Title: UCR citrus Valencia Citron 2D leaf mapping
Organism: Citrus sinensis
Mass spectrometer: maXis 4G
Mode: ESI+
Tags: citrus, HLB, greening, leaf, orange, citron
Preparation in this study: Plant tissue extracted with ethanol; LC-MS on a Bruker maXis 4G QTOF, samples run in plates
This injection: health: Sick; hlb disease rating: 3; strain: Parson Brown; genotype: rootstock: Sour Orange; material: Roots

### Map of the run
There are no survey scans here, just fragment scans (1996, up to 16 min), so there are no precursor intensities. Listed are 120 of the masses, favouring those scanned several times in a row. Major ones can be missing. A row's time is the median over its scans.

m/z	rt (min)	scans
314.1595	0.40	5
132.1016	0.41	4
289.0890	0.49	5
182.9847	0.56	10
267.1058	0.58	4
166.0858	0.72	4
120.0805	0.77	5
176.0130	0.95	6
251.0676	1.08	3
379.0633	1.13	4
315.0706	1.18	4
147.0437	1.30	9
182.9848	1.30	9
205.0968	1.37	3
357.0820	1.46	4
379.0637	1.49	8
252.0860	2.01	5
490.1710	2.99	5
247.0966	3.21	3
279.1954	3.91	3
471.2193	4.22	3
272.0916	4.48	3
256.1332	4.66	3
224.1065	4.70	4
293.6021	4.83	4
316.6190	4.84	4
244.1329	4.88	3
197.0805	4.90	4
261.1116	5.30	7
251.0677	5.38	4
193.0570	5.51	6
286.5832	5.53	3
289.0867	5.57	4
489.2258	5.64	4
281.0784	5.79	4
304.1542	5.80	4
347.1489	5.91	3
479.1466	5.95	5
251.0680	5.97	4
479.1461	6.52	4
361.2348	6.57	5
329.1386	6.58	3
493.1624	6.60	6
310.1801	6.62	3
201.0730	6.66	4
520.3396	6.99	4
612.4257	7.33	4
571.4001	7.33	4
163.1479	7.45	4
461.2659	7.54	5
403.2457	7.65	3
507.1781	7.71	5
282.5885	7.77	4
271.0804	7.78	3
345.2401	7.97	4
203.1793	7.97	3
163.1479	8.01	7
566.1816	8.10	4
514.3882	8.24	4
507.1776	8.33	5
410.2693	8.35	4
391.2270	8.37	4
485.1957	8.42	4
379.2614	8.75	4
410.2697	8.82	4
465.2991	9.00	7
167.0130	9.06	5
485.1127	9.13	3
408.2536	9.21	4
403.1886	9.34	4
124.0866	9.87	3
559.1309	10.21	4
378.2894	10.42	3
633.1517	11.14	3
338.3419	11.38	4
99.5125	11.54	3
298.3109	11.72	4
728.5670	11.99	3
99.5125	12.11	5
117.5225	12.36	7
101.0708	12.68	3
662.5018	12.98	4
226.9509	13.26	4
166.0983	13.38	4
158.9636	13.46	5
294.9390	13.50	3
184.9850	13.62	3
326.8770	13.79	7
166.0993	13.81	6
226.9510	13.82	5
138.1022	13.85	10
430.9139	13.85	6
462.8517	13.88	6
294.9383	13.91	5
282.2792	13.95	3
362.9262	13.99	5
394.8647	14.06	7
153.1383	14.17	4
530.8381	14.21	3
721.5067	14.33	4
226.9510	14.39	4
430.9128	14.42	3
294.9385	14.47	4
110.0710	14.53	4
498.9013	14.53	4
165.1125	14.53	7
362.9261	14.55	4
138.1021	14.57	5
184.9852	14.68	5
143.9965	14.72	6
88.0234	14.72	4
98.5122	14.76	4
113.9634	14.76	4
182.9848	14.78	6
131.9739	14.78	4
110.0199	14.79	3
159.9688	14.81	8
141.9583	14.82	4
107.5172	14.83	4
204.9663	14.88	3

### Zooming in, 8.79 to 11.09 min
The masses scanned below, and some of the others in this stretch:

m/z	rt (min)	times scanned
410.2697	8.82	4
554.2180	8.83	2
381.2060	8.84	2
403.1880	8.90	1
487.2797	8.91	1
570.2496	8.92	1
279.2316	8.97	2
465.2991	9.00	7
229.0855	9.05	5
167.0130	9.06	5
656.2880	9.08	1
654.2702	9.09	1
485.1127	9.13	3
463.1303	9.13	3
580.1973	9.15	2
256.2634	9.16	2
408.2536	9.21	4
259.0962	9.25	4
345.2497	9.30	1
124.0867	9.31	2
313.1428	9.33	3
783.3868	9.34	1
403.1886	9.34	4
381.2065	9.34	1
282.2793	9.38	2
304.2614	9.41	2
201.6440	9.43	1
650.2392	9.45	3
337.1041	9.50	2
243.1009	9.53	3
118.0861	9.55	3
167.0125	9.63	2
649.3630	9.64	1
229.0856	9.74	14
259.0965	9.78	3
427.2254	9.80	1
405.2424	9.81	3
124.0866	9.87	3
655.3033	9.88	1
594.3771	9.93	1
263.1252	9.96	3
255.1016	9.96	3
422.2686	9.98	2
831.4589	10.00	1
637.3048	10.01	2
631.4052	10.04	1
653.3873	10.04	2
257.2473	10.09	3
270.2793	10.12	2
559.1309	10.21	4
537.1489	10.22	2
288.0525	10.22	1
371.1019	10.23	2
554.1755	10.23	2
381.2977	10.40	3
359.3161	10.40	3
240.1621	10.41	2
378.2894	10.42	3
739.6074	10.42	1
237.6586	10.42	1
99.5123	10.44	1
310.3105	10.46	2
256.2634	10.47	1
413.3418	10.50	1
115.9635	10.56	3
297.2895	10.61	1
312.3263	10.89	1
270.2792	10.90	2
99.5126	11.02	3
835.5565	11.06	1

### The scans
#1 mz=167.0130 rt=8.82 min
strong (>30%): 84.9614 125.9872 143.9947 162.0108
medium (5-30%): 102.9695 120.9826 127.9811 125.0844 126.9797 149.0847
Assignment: Reads as inorganic or metal-containing ion. (p = 0.80)

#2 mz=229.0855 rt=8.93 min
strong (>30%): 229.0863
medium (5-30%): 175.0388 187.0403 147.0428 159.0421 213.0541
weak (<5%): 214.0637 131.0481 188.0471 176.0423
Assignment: Ion formula C14H13O3+; adduct and structure open. (p = 1.00).
Peaks: 131.0481 C9H7O+ loss of C5H6O2 | 147.0428 C9H7O2+ loss of C5H6O | 175.0388 C10H7O3+ loss of C4H6 | 187.0403 C11H7O3+ loss of C3H6 | 213.0541 C13H9O3+ loss of CH4 | 229.0863 precursor

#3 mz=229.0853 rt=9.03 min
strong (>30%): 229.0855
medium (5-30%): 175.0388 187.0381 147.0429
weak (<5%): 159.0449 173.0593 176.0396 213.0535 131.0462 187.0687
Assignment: C14H13O3+; most likely C14H12O3 as [M+H]+. No structure assigned. (p = 0.80). Likely class: Coumarins and derivatives.
Peaks: 147.0429 C9H7O2+ loss of C5H6O | 159.0449 C10H7O2+ loss of C4H6O | 173.0593 C11H9O2+ loss of C3H4O | 175.0388 C10H7O3+ loss of C4H6 | 187.0381 C11H7O3+ loss of C3H6 | 213.0535 C13H9O3+ loss of CH4 | 229.0855 precursor
Chance of each structure for C14H12O3 [M+H]+: 0.09 Seselin, CC1(C)C=Cc2c(ccc3ccc(=O)oc23)O1 | 0.07 angenomalin, C=C(C)C1Cc2c(ccc3ccc(=O)oc23)O1 | 0.84 other

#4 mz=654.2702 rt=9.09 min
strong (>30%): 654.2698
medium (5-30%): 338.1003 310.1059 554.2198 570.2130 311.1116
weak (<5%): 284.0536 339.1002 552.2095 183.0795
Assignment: Formula candidates: C38H40NO9+, score 0.17; C26H44N3O16+, score 0.08.

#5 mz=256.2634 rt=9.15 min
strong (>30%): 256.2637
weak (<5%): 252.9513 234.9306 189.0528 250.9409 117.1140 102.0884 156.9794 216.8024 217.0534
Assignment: Ion formula probably C16H34NO+. A better scan would help confirm this.

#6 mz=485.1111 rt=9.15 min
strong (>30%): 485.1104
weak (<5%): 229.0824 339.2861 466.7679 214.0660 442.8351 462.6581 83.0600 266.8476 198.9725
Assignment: Ion formula C23H21F3N2NaO3S+; adduct and structure open. This ion alone may not settle the call.

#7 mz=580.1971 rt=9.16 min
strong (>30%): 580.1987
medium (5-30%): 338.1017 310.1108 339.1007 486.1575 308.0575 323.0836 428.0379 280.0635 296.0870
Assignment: Unassigned.

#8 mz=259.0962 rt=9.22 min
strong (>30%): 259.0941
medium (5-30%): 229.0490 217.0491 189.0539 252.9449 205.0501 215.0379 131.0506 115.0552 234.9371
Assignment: Ion formula C15H15O4+; adduct and structure open.

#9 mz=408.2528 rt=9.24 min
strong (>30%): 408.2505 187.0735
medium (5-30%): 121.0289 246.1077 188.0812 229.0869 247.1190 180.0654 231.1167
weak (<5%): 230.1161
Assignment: Ion formula probably C26H34NO3+. A better scan would help confirm this. (p = 0.77).
Peaks: 121.0289 C7H5O2+ | 180.0654 C9H10NO3+ | 187.0735 C12H11O2+ | 229.0869 C14H13O3+ | 230.1161 C14H16NO2+ | 231.1167 C18H15+ | 408.2505 precursor

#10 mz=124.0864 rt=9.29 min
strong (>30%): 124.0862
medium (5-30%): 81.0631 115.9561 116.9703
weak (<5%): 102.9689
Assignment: Ion formula probably C6H10N3+. A better scan would help confirm this.

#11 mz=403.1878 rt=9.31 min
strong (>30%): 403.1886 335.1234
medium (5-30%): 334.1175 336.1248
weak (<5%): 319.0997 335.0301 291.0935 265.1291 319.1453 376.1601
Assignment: Ion formula probably C24H28NaO4+. A better scan would help confirm this. (p = 0.77).
Peaks: 335.1234 C19H20NaO4+ loss of C5H8 | 403.1886 precursor

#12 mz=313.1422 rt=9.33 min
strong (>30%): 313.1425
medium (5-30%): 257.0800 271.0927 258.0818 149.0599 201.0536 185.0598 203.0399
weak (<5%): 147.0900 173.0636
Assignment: Ion formula probably C19H21O4+. May be an in-source fragment.

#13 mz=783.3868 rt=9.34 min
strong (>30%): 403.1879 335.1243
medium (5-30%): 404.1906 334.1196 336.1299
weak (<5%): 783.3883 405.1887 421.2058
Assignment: Ion formula probably C48H56NaO8+. (p = 0.86) Likely class: Coumarins and derivatives.

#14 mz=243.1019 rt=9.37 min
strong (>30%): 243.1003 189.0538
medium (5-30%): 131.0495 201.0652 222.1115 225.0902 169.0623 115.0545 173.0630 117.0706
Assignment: Ion formula C15H15O3+; adduct and structure open.

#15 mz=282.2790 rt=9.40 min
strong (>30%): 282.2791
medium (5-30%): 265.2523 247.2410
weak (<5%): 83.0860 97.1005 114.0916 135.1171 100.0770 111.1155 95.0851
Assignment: A weak lead: FA 18:1 amide, C18H35NO, [M+H]+. (p = 0.53).
Peaks: 83.0860 C6H11+ | 95.0851 C7H11+ | 97.1005 C7H13+ | 100.0770 C5H10NO+ | 111.1155 C8H15+ | 114.0916 C6H12NO+ | 135.1171 C10H15+ | 247.2410 C18H31+ loss of H2O + NH3 | 265.2523 C18H33O+ loss of NH3 | 282.2791 precursor

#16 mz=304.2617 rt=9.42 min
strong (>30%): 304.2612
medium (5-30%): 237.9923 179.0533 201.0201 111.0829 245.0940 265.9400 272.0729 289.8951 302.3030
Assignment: Appears at about the same time as scan 15, and together they fit one molecule, C18H35NO, as [M+H]+ there and [M+Na]+ here. The ion is then C18H35NNaO+.

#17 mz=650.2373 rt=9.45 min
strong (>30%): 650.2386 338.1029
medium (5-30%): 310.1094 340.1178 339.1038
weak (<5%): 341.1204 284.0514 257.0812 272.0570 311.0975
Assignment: C38H36NO9+; most likely C38H35NO9 as [M+H]+. No structure assigned. (p = 0.74).
Peaks: 257.0812 C15H13O4+ | 272.0570 C14H10NO5+ | 310.1094 C18H16NO4+ | 338.1029 C19H16NO5+ | 340.1178 C19H18NO5+ | 650.2386 precursor

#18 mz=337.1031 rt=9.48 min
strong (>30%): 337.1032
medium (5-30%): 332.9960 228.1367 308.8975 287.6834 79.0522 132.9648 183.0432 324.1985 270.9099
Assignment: Ion formula probably C27H13+. May be an in-source fragment. Much of the strong signal is not assigned to this ion.

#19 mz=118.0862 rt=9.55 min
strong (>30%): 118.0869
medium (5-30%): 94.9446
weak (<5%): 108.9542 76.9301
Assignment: Ion formula probably C5H12NO2+. A better scan would help confirm this.

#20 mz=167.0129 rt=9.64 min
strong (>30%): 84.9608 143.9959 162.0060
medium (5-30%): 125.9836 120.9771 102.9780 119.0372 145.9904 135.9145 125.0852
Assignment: Reads as inorganic or metal-containing ion. (p = 0.80)

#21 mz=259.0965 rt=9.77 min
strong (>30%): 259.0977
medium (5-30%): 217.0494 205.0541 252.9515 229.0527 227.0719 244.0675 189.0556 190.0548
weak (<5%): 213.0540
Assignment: C15H15O4+; most likely C15H14O4 as [M+H]+. No structure assigned.

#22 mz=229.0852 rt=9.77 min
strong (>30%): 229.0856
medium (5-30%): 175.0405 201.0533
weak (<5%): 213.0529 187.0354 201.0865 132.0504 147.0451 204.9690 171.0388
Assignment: Ion formula C14H13O3+; adduct and structure open. A better scan would help confirm this.

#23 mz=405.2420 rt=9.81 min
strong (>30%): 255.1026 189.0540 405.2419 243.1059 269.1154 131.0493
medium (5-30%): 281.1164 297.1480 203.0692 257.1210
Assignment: Formula candidates: C19H37N2O5S+, score 0.18.

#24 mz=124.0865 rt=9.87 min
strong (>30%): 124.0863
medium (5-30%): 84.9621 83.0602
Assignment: Ion formula C6H10N3+; adduct and structure open. A better scan would help confirm this.

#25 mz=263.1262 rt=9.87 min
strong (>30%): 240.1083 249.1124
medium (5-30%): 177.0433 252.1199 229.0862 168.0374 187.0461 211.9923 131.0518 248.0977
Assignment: Ion formula probably C15H19O4+. This ion alone may not settle the call. Much of the strong signal is not assigned to this ion.

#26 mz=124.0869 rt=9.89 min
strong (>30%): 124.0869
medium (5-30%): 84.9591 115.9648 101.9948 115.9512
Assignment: Ion formula probably C6H10N3+. A better scan would help confirm this.

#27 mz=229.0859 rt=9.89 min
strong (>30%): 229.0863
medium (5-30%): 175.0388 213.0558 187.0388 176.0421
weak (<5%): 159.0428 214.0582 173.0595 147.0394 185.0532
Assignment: C14H13O3+; most likely C14H12O3 as [M+H]+. No structure assigned. (p = 0.80).
Peaks: 159.0428 C10H7O2+ loss of C4H6O | 173.0595 C11H9O2+ loss of C3H4O | 175.0388 C10H7O3+ loss of C4H6 | 187.0388 C11H7O3+ loss of C3H6 | 213.0558 C13H9O3+ loss of CH4 | 229.0863 precursor
Chance of each structure for C14H12O3 [M+H]+: 0.09 Seselin, CC1(C)C=Cc2c(ccc3ccc(=O)oc23)O1 | 0.07 angenomalin, C=C(C)C1Cc2c(ccc3ccc(=O)oc23)O1 | 0.84 other

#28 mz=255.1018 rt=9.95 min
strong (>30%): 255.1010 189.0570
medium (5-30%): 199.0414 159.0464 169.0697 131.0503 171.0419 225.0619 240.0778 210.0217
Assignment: Ion formula probably C16H15O3+.

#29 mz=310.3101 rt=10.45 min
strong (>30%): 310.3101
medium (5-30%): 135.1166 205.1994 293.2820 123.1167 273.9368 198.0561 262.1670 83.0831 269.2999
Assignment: Ion formula probably C20H40NO+.

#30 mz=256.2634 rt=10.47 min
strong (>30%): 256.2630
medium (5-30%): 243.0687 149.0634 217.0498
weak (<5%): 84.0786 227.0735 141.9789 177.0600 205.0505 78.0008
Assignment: Ion formula probably C16H34NO+. A better scan would help confirm this.

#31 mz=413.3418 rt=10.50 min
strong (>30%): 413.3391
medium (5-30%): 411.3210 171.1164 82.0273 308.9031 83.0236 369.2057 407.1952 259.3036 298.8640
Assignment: Ion formula probably C28H45O2+.

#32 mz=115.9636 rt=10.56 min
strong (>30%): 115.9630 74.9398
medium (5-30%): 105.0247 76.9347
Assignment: Reads as inorganic or metal-containing ion. (p = 0.80)

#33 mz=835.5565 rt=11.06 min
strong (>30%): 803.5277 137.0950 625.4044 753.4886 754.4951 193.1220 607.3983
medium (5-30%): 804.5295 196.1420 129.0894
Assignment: Ion formula probably C47H79O12+. (p = 0.79).
Peaks: 129.0894 C7H13O2+ | 137.0950 C9H13O+ | 193.1220 C12H17O2+ | 753.4886 C45H69O9+ | 803.5277 C46H75O11+ loss of CH4O

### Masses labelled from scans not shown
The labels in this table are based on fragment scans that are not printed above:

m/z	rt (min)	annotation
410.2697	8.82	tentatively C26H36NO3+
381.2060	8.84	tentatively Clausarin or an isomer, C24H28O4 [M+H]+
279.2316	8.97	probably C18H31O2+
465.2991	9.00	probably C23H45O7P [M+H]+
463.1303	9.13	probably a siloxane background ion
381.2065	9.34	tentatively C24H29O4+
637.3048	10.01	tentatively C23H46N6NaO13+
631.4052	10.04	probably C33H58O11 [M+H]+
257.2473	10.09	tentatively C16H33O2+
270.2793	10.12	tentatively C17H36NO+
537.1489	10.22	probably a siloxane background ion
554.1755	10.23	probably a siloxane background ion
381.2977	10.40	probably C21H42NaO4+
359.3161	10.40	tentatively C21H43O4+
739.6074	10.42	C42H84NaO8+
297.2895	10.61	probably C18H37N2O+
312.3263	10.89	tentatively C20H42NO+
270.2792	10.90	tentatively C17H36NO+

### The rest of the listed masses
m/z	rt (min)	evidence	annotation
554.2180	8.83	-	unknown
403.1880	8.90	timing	probably [M+Na]+ of the molecule that gives 381.2060 (tentatively Clausarin or an isomer)
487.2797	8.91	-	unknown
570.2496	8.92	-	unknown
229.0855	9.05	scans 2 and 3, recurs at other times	probably C14H12O3 [M+H]+ (perhaps background, or a peak's tail)
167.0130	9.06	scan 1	probably an inorganic or metal-containing ion
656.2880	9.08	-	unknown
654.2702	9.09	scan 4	unknown
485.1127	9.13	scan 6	probably C23H21F3N2NaO3S+
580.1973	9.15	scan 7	unknown
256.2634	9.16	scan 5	tentatively C16H34NO+
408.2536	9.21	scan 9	tentatively C26H34NO3+
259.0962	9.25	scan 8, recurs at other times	probably C15H15O4+ (perhaps background, or a peak's tail)
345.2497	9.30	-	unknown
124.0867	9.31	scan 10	tentatively C6H10N3+
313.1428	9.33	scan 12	tentatively C19H21O4+
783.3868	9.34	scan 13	tentatively C48H56NaO8+
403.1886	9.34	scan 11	tentatively C24H28NaO4+
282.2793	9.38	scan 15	tentatively FA 18:1 amide, C18H35NO [M+H]+, usually a lab contaminant
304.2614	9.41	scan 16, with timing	probably [M+Na]+ of the molecule that gives 282.2793 (tentatively FA 18:1 amide), usually a lab contaminant
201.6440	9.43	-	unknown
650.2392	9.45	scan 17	probably C38H35NO9 [M+H]+
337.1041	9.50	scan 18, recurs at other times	tentatively C27H13+ (the spectrum may be mixed) (perhaps background, or a peak's tail)
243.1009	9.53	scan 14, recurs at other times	probably C15H15O3+ (perhaps background, or a peak's tail)
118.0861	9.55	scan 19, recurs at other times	tentatively C5H12NO2+ (perhaps background, or a peak's tail)
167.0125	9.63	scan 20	probably an inorganic or metal-containing ion
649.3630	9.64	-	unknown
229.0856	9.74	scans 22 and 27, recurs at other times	probably C14H12O3 [M+H]+ (perhaps background, or a peak's tail)
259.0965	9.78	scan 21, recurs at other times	probably C15H14O4 [M+H]+ (perhaps background, or a peak's tail)
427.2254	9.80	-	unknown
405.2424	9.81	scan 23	unknown
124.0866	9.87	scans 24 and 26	probably C6H10N3+
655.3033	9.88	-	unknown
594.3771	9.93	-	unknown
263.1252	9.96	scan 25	tentatively C15H19O4+ (the spectrum may be mixed)
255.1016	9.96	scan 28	tentatively C16H15O3+
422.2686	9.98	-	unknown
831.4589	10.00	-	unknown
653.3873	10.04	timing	probably [M+Na]+ of the molecule that gives 631.4052 (C33H58O11)
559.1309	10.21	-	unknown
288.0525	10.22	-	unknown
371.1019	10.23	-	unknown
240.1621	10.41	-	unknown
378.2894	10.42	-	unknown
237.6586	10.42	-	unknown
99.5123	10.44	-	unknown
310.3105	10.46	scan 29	tentatively C20H40NO+
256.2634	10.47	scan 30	tentatively C16H34NO+
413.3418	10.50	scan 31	tentatively C28H45O2+
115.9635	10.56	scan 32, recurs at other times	probably an inorganic or metal-containing ion (perhaps background, or a peak's tail)
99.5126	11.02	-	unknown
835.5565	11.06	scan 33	tentatively C47H79O12+

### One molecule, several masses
- At 8.84 min, 2 masses probably come from one molecule, tentatively Clausarin or an isomer (C24H28O4): 381.2060 [M+H]+ and 403.1880 [M+Na]+.
- At 9.38 min, 2 masses probably come from one molecule, tentatively FA 18:1 amide (C18H35NO), usually a lab contaminant: 282.2793 [M+H]+ and 304.2614 [M+Na]+.
- At 10.04 min, 2 masses probably come from one molecule, C33H58O11: 631.4052 [M+H]+ and 653.3873 [M+Na]+.